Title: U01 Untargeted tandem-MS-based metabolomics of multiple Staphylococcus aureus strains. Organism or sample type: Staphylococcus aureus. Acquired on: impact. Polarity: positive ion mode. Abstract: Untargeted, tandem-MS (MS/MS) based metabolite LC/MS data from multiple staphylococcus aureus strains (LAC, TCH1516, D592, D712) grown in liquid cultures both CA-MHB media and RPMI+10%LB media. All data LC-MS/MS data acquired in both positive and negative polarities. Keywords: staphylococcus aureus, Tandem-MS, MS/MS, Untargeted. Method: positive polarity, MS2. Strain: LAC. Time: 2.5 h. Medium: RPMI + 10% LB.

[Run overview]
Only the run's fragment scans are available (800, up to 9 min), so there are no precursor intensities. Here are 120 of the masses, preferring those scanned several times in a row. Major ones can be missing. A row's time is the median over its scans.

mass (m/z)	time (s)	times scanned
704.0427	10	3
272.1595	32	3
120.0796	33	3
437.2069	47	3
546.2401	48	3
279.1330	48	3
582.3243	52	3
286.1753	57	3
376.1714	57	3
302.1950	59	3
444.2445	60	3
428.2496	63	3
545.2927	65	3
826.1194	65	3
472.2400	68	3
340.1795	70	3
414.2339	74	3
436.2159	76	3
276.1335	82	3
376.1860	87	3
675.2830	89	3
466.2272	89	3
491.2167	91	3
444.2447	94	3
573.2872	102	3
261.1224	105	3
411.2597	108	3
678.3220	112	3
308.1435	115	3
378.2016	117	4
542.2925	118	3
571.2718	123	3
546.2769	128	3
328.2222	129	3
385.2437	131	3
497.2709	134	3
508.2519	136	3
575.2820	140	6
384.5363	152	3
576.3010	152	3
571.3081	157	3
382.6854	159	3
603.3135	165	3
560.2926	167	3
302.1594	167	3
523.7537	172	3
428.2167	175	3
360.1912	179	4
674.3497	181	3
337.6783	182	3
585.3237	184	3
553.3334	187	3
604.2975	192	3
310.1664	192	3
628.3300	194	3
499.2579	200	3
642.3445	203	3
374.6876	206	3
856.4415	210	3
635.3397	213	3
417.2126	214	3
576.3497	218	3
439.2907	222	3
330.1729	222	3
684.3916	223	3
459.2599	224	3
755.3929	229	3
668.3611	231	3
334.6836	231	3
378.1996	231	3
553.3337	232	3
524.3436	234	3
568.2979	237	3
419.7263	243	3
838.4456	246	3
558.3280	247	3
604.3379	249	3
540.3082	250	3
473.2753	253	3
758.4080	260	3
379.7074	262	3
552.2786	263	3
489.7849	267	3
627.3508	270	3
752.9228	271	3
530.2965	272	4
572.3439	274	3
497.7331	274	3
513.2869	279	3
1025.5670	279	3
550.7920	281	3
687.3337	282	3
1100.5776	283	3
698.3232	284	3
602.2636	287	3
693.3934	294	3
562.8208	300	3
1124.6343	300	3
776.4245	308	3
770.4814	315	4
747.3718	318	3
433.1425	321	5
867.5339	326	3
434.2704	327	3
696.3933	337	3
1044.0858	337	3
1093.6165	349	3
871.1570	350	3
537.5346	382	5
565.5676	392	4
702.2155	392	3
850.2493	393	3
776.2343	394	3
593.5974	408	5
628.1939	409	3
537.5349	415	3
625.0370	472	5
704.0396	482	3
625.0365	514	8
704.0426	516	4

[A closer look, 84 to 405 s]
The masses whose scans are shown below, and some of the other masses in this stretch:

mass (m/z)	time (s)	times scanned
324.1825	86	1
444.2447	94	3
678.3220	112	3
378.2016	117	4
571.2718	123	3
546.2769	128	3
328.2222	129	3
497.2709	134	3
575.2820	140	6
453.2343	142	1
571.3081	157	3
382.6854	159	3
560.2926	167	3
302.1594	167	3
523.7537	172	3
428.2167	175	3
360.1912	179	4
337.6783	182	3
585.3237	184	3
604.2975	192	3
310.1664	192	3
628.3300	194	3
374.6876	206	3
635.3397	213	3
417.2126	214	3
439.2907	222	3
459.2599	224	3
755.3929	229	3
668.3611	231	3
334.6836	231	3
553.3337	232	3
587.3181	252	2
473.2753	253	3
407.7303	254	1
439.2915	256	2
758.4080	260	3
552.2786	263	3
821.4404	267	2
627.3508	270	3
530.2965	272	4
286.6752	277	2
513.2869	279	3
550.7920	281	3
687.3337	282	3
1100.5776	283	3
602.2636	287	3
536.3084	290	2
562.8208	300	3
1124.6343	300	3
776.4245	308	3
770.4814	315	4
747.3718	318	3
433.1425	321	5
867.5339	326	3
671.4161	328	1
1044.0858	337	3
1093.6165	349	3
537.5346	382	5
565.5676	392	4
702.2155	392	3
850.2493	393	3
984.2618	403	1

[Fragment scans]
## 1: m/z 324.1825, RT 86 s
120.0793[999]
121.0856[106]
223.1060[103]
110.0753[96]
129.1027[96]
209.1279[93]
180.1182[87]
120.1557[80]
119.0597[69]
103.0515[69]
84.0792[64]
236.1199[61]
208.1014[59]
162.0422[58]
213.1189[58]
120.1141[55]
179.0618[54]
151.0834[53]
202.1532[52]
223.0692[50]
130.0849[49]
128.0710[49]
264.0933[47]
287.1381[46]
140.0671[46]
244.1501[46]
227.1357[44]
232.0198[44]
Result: Fragments with one fitting formula: 129.1027 C6H13N2O+, 84.0792 C5H10N+. Formula: undetermined. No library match.

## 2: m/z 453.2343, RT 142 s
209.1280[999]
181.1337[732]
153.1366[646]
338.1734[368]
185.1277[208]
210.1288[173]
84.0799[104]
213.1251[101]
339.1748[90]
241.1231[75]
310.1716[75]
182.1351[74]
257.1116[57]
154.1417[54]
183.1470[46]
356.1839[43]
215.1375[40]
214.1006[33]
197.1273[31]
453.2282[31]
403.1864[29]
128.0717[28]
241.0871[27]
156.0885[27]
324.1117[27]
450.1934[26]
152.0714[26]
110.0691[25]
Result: Likely formula C21H32N4O7 ([M+H]+, ion C21H33N4O7+).
Assigned peaks:
  84.0799 C5H10N+
  153.1366 C9H17N2+
  181.1337 C10H17N2O+
  183.1470 C10H19N2O+
  185.1277 C9H17N2O2+
  209.1280 C11H17N2O2+
  213.1251 C15H17O+
  257.1116 C11H17N2O5+ (C10H16N2O2 lost)
  453.2282 precursor

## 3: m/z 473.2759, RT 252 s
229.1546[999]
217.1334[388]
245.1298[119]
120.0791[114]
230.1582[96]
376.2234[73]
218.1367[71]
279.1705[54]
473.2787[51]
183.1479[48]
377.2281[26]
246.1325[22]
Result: Likely formula C25H36N4O5 ([M+H]+, ion C25H37N4O5+).
Candidates for C25H36N4O5 [M+H]+, with the chance of each:
  CCC(C)C(NC(=O)C1CCCN1C(=O)C(Cc1ccccc1)NC(=O)C1CCCN1)C(=O)O (in silico) (19%)
  CC(C)CC(NC(=O)C1CCCN1C(=O)C(Cc1ccccc1)NC(=O)C1CCCN1)C(=O)O (in silico) (3%)
  other (78%)
Assigned peaks:
  120.0791 C8H10N+
  183.1479 C10H19N2O+
  217.1334 C13H17N2O+
  229.1546 C11H21N2O3+
  245.1298 C19H17+

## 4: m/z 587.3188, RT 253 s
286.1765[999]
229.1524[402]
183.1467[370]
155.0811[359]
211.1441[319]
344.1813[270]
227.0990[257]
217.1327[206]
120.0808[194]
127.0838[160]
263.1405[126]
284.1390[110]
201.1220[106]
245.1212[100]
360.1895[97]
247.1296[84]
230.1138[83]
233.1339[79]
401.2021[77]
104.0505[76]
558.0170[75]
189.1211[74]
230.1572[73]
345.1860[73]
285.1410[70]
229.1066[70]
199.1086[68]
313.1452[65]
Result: Likely formula C29H42N6O7 ([M+H]+, ion C29H43N6O7+).
Candidates for C29H42N6O7 [M+H]+, with the chance of each:
  CC(C)CC(NC(=O)C1CCCN1C(=O)C(Cc1ccccc1)NC(=O)C1CCCN1C(=O)CN)C(=O)NCC(=O)O (in silico) (9%)
  CCC(C)C(NC(=O)C1CCCN1C(=O)C(Cc1ccccc1)NC(=O)C1CCCN1C(=O)CN)C(=O)NCC(=O)O (in silico) (3%)
  other (88%)
Assigned peaks:
  120.0808 C8H10N+
  155.0811 C7H11N2O2+
  189.1211 C8H17N2O3+
  201.1220 C9H17N2O3+
  211.1441 C11H19N2O2+
  217.1327 C13H17N2O+
  229.1524 C11H21N2O3+
  233.1339 C7H17N6O3+
  245.1212 C9H17N4O4+
  263.1405 C19H19O+
  360.1895 C19H26N3O4+

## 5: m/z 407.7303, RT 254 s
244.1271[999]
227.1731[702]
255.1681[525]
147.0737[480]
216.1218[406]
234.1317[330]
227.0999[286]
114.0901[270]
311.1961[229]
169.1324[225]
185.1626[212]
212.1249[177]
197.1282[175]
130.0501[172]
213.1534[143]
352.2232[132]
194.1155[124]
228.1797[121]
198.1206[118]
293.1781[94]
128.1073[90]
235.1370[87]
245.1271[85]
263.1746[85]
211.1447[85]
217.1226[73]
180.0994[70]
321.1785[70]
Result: Fragments with one fitting formula: 128.1073 C7H14NO+. Formula: undetermined. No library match.

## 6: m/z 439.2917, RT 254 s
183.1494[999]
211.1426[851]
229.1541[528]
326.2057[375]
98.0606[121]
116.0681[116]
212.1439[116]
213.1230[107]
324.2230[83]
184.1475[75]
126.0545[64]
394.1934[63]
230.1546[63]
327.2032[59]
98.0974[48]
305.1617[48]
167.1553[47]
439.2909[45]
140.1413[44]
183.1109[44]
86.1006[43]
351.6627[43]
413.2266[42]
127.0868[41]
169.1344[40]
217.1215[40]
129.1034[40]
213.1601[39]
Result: Likely formula C22H38N4O5 ([M+H]+, ion C22H39N4O5+). Likely class: Polypeptides.
Candidates for C22H38N4O5 [M+H]+, with the chance of each:
  CC(C)CC(N)C(=O)N1CCCC1C(=O)N1CCCC1C(=O)NC(CC(C)C)C(=O)O (9%)
  CCC(C)C(N)C(=O)N1CCCC1C(=O)N1CCCC1C(=O)NC(CC(C)C)C(=O)O (in silico) (7%)
  CCC(C)C(NC(=O)C1CCCN1C(=O)C1CCCN1C(=O)C(N)CC(C)C)C(=O)O (in silico) (4%)
  CCC(C)C(N)C(=O)N1CCCC1C(=O)N1CCCC1C(=O)NC(C(=O)O)C(C)CC (in silico) (4%)
  other (76%)
Assigned peaks:
  98.0606 C5H8NO+
  126.0545 C6H8NO2+
  127.0868 C6H11N2O+
  140.1413 C9H18N+
  183.1109 C9H15N2O2+
  183.1494 C10H19N2O+
  211.1426 C11H19N2O2+
  213.1230 C10H17N2O3+
  217.1215 C14H17O2+
  229.1541 C11H21N2O3+
  326.2057 C16H28N3O4+ (C6H11NO lost)
  439.2909 precursor

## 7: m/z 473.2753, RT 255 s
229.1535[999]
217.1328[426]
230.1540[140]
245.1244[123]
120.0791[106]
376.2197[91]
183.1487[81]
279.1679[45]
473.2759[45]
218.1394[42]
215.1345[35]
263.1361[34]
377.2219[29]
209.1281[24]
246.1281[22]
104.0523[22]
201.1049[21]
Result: Likely formula C25H36N4O5 ([M+H]+, ion C25H37N4O5+).
Candidates for C25H36N4O5 [M+H]+, with the chance of each:
  CCC(C)C(NC(=O)C1CCCN1C(=O)C(Cc1ccccc1)NC(=O)C1CCCN1)C(=O)O (in silico) (19%)
  CC(C)CC(NC(=O)C1CCCN1C(=O)C(Cc1ccccc1)NC(=O)C1CCCN1)C(=O)O (in silico) (3%)
  other (78%)
Assigned peaks:
  120.0791 C8H10N+
  183.1487 C10H19N2O+
  217.1328 C13H17N2O+
  229.1535 C11H21N2O3+
  279.1679 C15H23N2O3+ (C10H14N2O2 lost)
  376.2197 C20H30N3O4+ (C5H7NO lost)
  473.2759 precursor

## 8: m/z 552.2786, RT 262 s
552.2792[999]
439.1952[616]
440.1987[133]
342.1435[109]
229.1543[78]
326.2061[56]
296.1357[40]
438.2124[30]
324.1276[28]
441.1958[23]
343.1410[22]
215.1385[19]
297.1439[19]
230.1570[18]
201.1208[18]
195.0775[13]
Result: Likely formula C27H39N5O6 ([M+Na]+, ion C27H39N5NaO6+).
Candidates for C27H39N5O6 [M+Na]+, with the chance of each:
  CCC(C)C(NC(=O)C1CCCN1C(=O)C(Cc1ccccc1)NC(=O)C1CCCN1C(=O)CN)C(=O)O (48%)
  CC(C)CC(NC(=O)C1CCCN1C(=O)C(Cc1ccccc1)NC(=O)C1CCCN1C(=O)CN)C(=O)O (11%)
  other (41%)

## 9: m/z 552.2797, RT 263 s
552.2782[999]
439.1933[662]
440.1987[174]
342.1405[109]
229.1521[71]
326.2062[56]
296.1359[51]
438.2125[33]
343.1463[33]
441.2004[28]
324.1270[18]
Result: Likely formula C27H39N5O6 ([M+Na]+, ion C27H39N5NaO6+).
Candidates for C27H39N5O6 [M+Na]+, with the chance of each:
  CCC(C)C(NC(=O)C1CCCN1C(=O)C(Cc1ccccc1)NC(=O)C1CCCN1C(=O)CN)C(=O)O (48%)
  CC(C)CC(NC(=O)C1CCCN1C(=O)C(Cc1ccccc1)NC(=O)C1CCCN1C(=O)CN)C(=O)O (11%)
  other (41%)

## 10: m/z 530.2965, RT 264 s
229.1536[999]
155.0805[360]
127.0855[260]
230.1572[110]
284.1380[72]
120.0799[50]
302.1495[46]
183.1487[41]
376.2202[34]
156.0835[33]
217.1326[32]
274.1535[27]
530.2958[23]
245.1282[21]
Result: Likely formula C27H39N5O6 ([M+H]+, ion C27H40N5O6+).
Candidates for C27H39N5O6 [M+H]+, with the chance of each:
  CCC(C)C(NC(=O)C1CCCN1C(=O)C(Cc1ccccc1)NC(=O)C1CCCN1C(=O)CN)C(=O)O (49%)
  CC(C)CC(NC(=O)C1CCCN1C(=O)C(Cc1ccccc1)NC(=O)C1CCCN1C(=O)CN)C(=O)O (21%)
  other (30%)
Assigned peaks:
  120.0799 C8H10N+
  127.0855 C6H11N2O+
  155.0805 C7H11N2O2+
  183.1487 C10H19N2O+
  229.1536 C11H21N2O3+
  284.1380 C16H18N3O2+
  302.1495 C16H20N3O3+
  530.2958 precursor

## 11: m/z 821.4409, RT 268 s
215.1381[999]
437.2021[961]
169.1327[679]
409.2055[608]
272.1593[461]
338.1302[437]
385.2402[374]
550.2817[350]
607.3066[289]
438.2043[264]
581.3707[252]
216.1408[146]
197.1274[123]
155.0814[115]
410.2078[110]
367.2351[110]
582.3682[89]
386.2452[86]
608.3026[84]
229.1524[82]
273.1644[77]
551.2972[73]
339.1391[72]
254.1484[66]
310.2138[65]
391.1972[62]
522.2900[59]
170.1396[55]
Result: Likely formula C38H60N8O12 ([M+H]+, ion C38H61N8O12+). Likely class: Polypeptides.
Candidates for C38H60N8O12 [M+H]+, with the chance of each:
  CC(C)CC(NC(=O)C(NC(=O)C1CCCN1C(=O)C(CCC(=O)O)NC(=O)C1CCC(=O)N1)C(C)C)C(=O)NCC(=O)N1CCCC1C(=O)NC(C(=O)O)C(C)C (in silico) (20%)
  other (80%)
Assigned peaks:
  155.0814 C7H11N2O2+
  169.1327 C9H17N2O+
  170.1396 C7H16N5+
  197.1274 C10H17N2O2+
  215.1381 C10H19N2O3+
  254.1484 C12H20N3O3+
  310.2138 C21H28NO+

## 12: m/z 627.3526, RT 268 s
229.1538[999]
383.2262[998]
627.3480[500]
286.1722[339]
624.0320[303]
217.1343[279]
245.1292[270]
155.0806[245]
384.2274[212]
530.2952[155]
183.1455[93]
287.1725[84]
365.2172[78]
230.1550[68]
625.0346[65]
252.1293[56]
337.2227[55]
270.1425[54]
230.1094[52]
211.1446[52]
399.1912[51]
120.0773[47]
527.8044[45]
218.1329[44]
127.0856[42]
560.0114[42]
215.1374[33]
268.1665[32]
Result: Likely formula C32H46N6O7 ([M+H]+, ion C32H47N6O7+).
Candidates for C32H46N6O7 [M+H]+, with the chance of each:
  Isoleucine, L-prolyl-phenylalanyl-prolylglycyl-prolyl-, CCC(C)C(NC(=O)C1CCCN1C(=O)CNC(=O)C1CCCN1C(=O)C(Cc1ccccc1)NC(=O)C1CCCN1)C(=O)O (43%)
  CC(C)CC(NC(=O)C1CCCN1C(=O)CNC(=O)C1CCCN1C(=O)C(Cc1ccccc1)NC(=O)C1CCCN1)C(=O)O (in silico) (3%)
  other (54%)
Assigned peaks:
  127.0856 C6H11N2O+
  155.0806 C7H11N2O2+
  229.1538 C11H21N2O3+
  245.1292 C19H17+
  252.1293 C7H18N5O5+
  270.1425 C12H20N3O4+
  287.1725 C17H23N2O2+
  383.2262 C18H31N4O5+
  399.1912 C22H27N2O5+
  530.2952 C27H40N5O6+ (C5H7NO lost)
  627.3480 precursor

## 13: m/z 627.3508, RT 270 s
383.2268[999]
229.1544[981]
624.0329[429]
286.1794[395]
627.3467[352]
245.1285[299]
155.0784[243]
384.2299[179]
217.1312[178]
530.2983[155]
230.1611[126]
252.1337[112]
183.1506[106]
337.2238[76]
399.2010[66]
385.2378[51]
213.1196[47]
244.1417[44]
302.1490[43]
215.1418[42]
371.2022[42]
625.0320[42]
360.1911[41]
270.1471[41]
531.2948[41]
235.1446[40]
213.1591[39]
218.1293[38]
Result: Likely formula C32H46N6O7 ([M+H]+, ion C32H47N6O7+).
Candidates for C32H46N6O7 [M+H]+, with the chance of each:
  Isoleucine, L-prolyl-phenylalanyl-prolylglycyl-prolyl-, CCC(C)C(NC(=O)C1CCCN1C(=O)CNC(=O)C1CCCN1C(=O)C(Cc1ccccc1)NC(=O)C1CCCN1)C(=O)O (43%)
  CC(C)CC(NC(=O)C1CCCN1C(=O)CNC(=O)C1CCCN1C(=O)C(Cc1ccccc1)NC(=O)C1CCCN1)C(=O)O (in silico) (3%)
  other (54%)
Assigned peaks:
  213.1196 C5H17N4O5+
  215.1418 C15H19O+
  217.1312 C13H17N2O+
  229.1544 C11H21N2O3+
  244.1417 C14H18N3O+
  245.1285 C14H17N2O2+
  252.1337 C12H18N3O3+
  270.1471 C17H20NO2+
  286.1794 C18H24NO2+
  302.1490 C16H20N3O3+
  383.2268 C18H31N4O5+
  399.2010 C21H27N4O4+
  531.2948 C31H39N4O4+
  627.3467 precursor

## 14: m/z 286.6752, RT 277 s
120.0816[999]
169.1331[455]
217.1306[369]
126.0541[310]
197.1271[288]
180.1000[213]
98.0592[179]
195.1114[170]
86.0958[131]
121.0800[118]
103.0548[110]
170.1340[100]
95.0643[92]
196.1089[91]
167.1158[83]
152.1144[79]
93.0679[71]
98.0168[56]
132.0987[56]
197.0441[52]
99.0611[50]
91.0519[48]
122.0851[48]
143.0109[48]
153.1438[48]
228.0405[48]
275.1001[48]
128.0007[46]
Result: Fragments with one fitting formula: 86.0958 C5H12N+. Formula: undetermined. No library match.

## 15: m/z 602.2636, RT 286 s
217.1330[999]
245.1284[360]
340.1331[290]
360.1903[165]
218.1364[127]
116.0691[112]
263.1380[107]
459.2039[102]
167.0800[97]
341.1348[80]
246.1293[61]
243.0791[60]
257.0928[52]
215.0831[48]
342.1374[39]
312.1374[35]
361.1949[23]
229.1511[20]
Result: Likely formula C29H39N5O7S ([M+H]+, ion C29H40N5O7S+).
Candidates for C29H39N5O7S [M+H]+, with the chance of each:
  CSCCC(NC(=O)C1CCC(=O)N1)C(=O)N1CCCC1C(=O)NC(Cc1ccccc1)C(=O)N1CCCC1C(=O)O (in silico) (22%)
  other (78%)
Assigned peaks:
  116.0691 C5H10NO2+
  167.0800 C8H11N2O2+
  217.1330 C13H17N2O+
  263.1380 C14H19N2O3+

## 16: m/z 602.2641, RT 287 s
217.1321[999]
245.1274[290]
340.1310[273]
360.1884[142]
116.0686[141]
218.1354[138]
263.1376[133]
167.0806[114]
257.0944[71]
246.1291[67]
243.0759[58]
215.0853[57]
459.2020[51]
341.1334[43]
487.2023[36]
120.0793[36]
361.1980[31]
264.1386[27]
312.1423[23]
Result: Likely formula C29H39N5O7S ([M+H]+, ion C29H40N5O7S+).
Candidates for C29H39N5O7S [M+H]+, with the chance of each:
  CSCCC(NC(=O)C1CCC(=O)N1)C(=O)N1CCCC1C(=O)NC(Cc1ccccc1)C(=O)N1CCCC1C(=O)O (in silico) (22%)
  other (78%)
Assigned peaks:
  167.0806 C8H11N2O2+
  217.1321 C13H17N2O+
  245.1274 C14H17N2O2+
  263.1376 C14H19N2O3+
  340.1310 C15H22N3O4S+

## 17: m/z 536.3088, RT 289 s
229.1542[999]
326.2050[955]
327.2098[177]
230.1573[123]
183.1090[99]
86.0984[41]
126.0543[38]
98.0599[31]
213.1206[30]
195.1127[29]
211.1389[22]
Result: Likely formula C26H41N5O7 ([M+H]+, ion C26H42N5O7+).
Candidates for C26H41N5O7 [M+H]+, with the chance of each:
  CCC(C)C(NC(=O)C1CCCN1C(=O)C1CCCN1C(=O)C(NC(=O)C1CCC(=O)N1)C(C)C)C(=O)O (in silico) (10%)
  CC(C)CC(NC(=O)C1CCCN1C(=O)C1CCCN1C(=O)C(NC(=O)C1CCC(=O)N1)C(C)C)C(=O)O (in silico) (6%)
  other (84%)
Assigned peaks:
  183.1090 C4H15N4O4+
  229.1542 C11H21N2O3+
  326.2050 C16H28N3O4+

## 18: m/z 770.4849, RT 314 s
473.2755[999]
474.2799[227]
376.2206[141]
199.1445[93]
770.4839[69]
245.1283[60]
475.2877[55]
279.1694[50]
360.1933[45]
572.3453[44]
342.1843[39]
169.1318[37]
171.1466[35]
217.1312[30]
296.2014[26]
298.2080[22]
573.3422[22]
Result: Likely formula C40H63N7O8 ([M+H]+, ion C40H64N7O8+).
Candidates for C40H63N7O8 [M+H]+, with the chance of each:
  CC(C)CC(NC(=O)C(Cc1ccccc1)NC(=O)C1CCCN1C(=O)C1CCCN1C(=O)C(NC(=O)C(NC(=O)C(N)C(C)C)C(C)C)C(C)C)C(=O)O (in silico) (15%)
  other (85%)
Assigned peaks:
  199.1445 C10H19N2O2+
  245.1283 C14H17N2O2+
  279.1694 C15H23N2O3+
  770.4839 precursor

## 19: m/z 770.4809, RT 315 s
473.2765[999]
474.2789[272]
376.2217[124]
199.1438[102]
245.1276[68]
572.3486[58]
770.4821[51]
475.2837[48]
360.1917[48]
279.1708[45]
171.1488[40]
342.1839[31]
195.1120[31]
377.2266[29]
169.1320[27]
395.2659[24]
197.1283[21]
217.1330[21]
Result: Likely formula C40H63N7O8 ([M+H]+, ion C40H64N7O8+). Likely class: Polypeptides.
Candidates for C40H63N7O8 [M+H]+, with the chance of each:
  CC(C)CC(NC(=O)C(Cc1ccccc1)NC(=O)C1CCCN1C(=O)C1CCCN1C(=O)C(NC(=O)C(NC(=O)C(N)C(C)C)C(C)C)C(C)C)C(=O)O (in silico) (15%)
  other (85%)
Assigned peaks:
  199.1438 C10H19N2O2+
  245.1276 C14H17N2O2+
  770.4821 precursor

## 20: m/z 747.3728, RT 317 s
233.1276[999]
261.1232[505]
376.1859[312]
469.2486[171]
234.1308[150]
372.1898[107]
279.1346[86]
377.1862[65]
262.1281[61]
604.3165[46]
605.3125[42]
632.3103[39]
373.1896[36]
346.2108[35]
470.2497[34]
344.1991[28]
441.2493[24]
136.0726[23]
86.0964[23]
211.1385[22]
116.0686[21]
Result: Likely formula C39H50N6O9 ([M+H]+, ion C39H51N6O9+). Likely class: Polypeptides.
Assigned peaks:
  233.1276 C13H17N2O2+
  261.1232 C14H17N2O3+
  372.1898 C20H26N3O4+

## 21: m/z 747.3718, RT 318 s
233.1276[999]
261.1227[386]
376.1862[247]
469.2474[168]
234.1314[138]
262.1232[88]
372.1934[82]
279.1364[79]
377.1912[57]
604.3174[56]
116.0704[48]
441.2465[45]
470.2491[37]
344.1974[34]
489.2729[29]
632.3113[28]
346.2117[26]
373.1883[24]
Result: Likely formula C39H50N6O9 ([M+H]+, ion C39H51N6O9+). Likely class: Polypeptides.
Assigned peaks:
  116.0704 C5H10NO2+
  233.1276 C13H17N2O2+
  261.1227 C14H17N2O3+
  279.1364 C19H19O2+

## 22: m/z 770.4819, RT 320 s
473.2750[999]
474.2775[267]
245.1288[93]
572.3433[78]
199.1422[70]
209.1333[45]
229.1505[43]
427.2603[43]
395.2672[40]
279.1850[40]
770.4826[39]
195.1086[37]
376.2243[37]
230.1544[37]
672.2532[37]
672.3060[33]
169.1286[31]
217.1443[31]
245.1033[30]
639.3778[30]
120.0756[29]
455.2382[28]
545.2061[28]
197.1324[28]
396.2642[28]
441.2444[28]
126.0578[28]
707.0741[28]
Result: Likely formula C40H63N7O8 ([M+H]+, ion C40H64N7O8+).
Candidates for C40H63N7O8 [M+H]+, with the chance of each:
  CC(C)CC(NC(=O)C(Cc1ccccc1)NC(=O)C1CCCN1C(=O)C1CCCN1C(=O)C(NC(=O)C(NC(=O)C(N)C(C)C)C(C)C)C(C)C)C(=O)O (in silico) (15%)
  other (85%)
Assigned peaks:
  199.1422 C10H19N2O2+
  572.3433 C30H46N5O6+ (C10H18N2O2 lost)
  770.4826 precursor

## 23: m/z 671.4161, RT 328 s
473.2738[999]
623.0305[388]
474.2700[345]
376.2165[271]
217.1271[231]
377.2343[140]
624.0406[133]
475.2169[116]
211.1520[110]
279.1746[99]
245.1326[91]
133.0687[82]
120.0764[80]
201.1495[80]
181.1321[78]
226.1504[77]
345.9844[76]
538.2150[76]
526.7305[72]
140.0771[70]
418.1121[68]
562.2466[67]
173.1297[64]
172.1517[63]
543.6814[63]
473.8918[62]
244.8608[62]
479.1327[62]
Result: Ion formula probably C35H55N6O7+. The call may need more than this one scan.
Assigned peaks:
  120.0764 C3H10N3O2+
  181.1321 C10H17N2O+
  217.1271 C8H17N4O3+
  226.1504 C6H20N5O4+
  376.2165 C15H30N5O6+
  473.2738 C25H37N4O5+ (C10H18N2O2 lost)
  474.2700 C24H36N5O5+ (C11H19NO2 lost)
  475.2169 C23H31N4O7+ (C12H24N2 lost)

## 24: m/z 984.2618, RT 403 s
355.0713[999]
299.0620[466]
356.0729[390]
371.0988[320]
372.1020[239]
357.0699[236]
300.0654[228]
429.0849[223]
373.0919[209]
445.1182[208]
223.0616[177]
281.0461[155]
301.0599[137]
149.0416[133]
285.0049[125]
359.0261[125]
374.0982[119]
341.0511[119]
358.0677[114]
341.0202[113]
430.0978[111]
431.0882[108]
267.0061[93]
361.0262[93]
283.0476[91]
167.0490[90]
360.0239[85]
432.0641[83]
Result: Likely siloxane background ion.

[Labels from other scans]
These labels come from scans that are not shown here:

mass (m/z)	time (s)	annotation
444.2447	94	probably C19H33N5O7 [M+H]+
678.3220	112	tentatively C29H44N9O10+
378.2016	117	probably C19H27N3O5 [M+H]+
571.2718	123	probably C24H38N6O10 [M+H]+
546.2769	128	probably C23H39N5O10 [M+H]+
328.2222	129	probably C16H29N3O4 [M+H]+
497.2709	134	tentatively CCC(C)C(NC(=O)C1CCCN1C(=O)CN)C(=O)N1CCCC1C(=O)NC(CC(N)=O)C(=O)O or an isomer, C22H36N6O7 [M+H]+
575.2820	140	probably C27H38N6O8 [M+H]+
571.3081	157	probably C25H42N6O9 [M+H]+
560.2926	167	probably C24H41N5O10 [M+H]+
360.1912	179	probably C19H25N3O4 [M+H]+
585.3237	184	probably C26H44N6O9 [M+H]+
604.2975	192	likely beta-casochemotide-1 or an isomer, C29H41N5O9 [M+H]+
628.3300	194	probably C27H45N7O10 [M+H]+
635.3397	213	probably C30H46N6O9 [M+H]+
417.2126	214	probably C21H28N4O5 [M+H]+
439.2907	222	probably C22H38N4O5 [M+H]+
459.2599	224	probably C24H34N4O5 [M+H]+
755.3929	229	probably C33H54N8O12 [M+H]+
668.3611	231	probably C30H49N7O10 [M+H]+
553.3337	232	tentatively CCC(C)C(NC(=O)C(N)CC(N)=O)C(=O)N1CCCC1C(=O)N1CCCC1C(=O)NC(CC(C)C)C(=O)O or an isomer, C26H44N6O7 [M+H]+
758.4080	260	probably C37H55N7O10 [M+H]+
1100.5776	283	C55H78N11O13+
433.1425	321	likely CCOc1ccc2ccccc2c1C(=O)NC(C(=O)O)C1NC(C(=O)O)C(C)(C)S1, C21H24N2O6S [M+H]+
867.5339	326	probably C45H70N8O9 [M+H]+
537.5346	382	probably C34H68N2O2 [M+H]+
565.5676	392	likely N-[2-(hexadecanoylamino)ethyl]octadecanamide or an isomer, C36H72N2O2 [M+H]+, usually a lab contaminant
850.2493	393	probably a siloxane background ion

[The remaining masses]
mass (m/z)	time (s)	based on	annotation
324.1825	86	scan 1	unlabelled
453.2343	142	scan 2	probably C21H32N4O7 [M+H]+
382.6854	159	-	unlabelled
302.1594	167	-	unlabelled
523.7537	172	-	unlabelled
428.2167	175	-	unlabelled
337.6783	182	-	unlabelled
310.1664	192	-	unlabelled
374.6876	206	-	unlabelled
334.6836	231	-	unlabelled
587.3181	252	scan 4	probably C29H42N6O7 [M+H]+
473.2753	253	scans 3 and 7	probably C25H36N4O5 [M+H]+
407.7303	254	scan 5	unlabelled
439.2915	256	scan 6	probably C22H38N4O5 [M+H]+
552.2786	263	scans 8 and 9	probably C27H39N5O6 [M+Na]+
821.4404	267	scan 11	probably C38H60N8O12 [M+H]+
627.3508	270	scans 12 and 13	probably C32H46N6O7 [M+H]+
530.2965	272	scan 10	probably C27H39N5O6 [M+H]+
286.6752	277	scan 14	unlabelled
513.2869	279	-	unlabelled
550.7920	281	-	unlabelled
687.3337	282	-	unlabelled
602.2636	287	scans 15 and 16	probably C29H39N5O7S [M+H]+
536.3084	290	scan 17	probably C26H41N5O7 [M+H]+
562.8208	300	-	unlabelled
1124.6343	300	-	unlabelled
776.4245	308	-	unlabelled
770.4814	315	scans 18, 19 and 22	probably C40H63N7O8 [M+H]+
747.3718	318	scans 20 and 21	probably C39H50N6O9 [M+H]+
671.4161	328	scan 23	tentatively C35H55N6O7+
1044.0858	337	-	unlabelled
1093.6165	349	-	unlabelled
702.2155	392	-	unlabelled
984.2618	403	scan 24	probably a siloxane background ion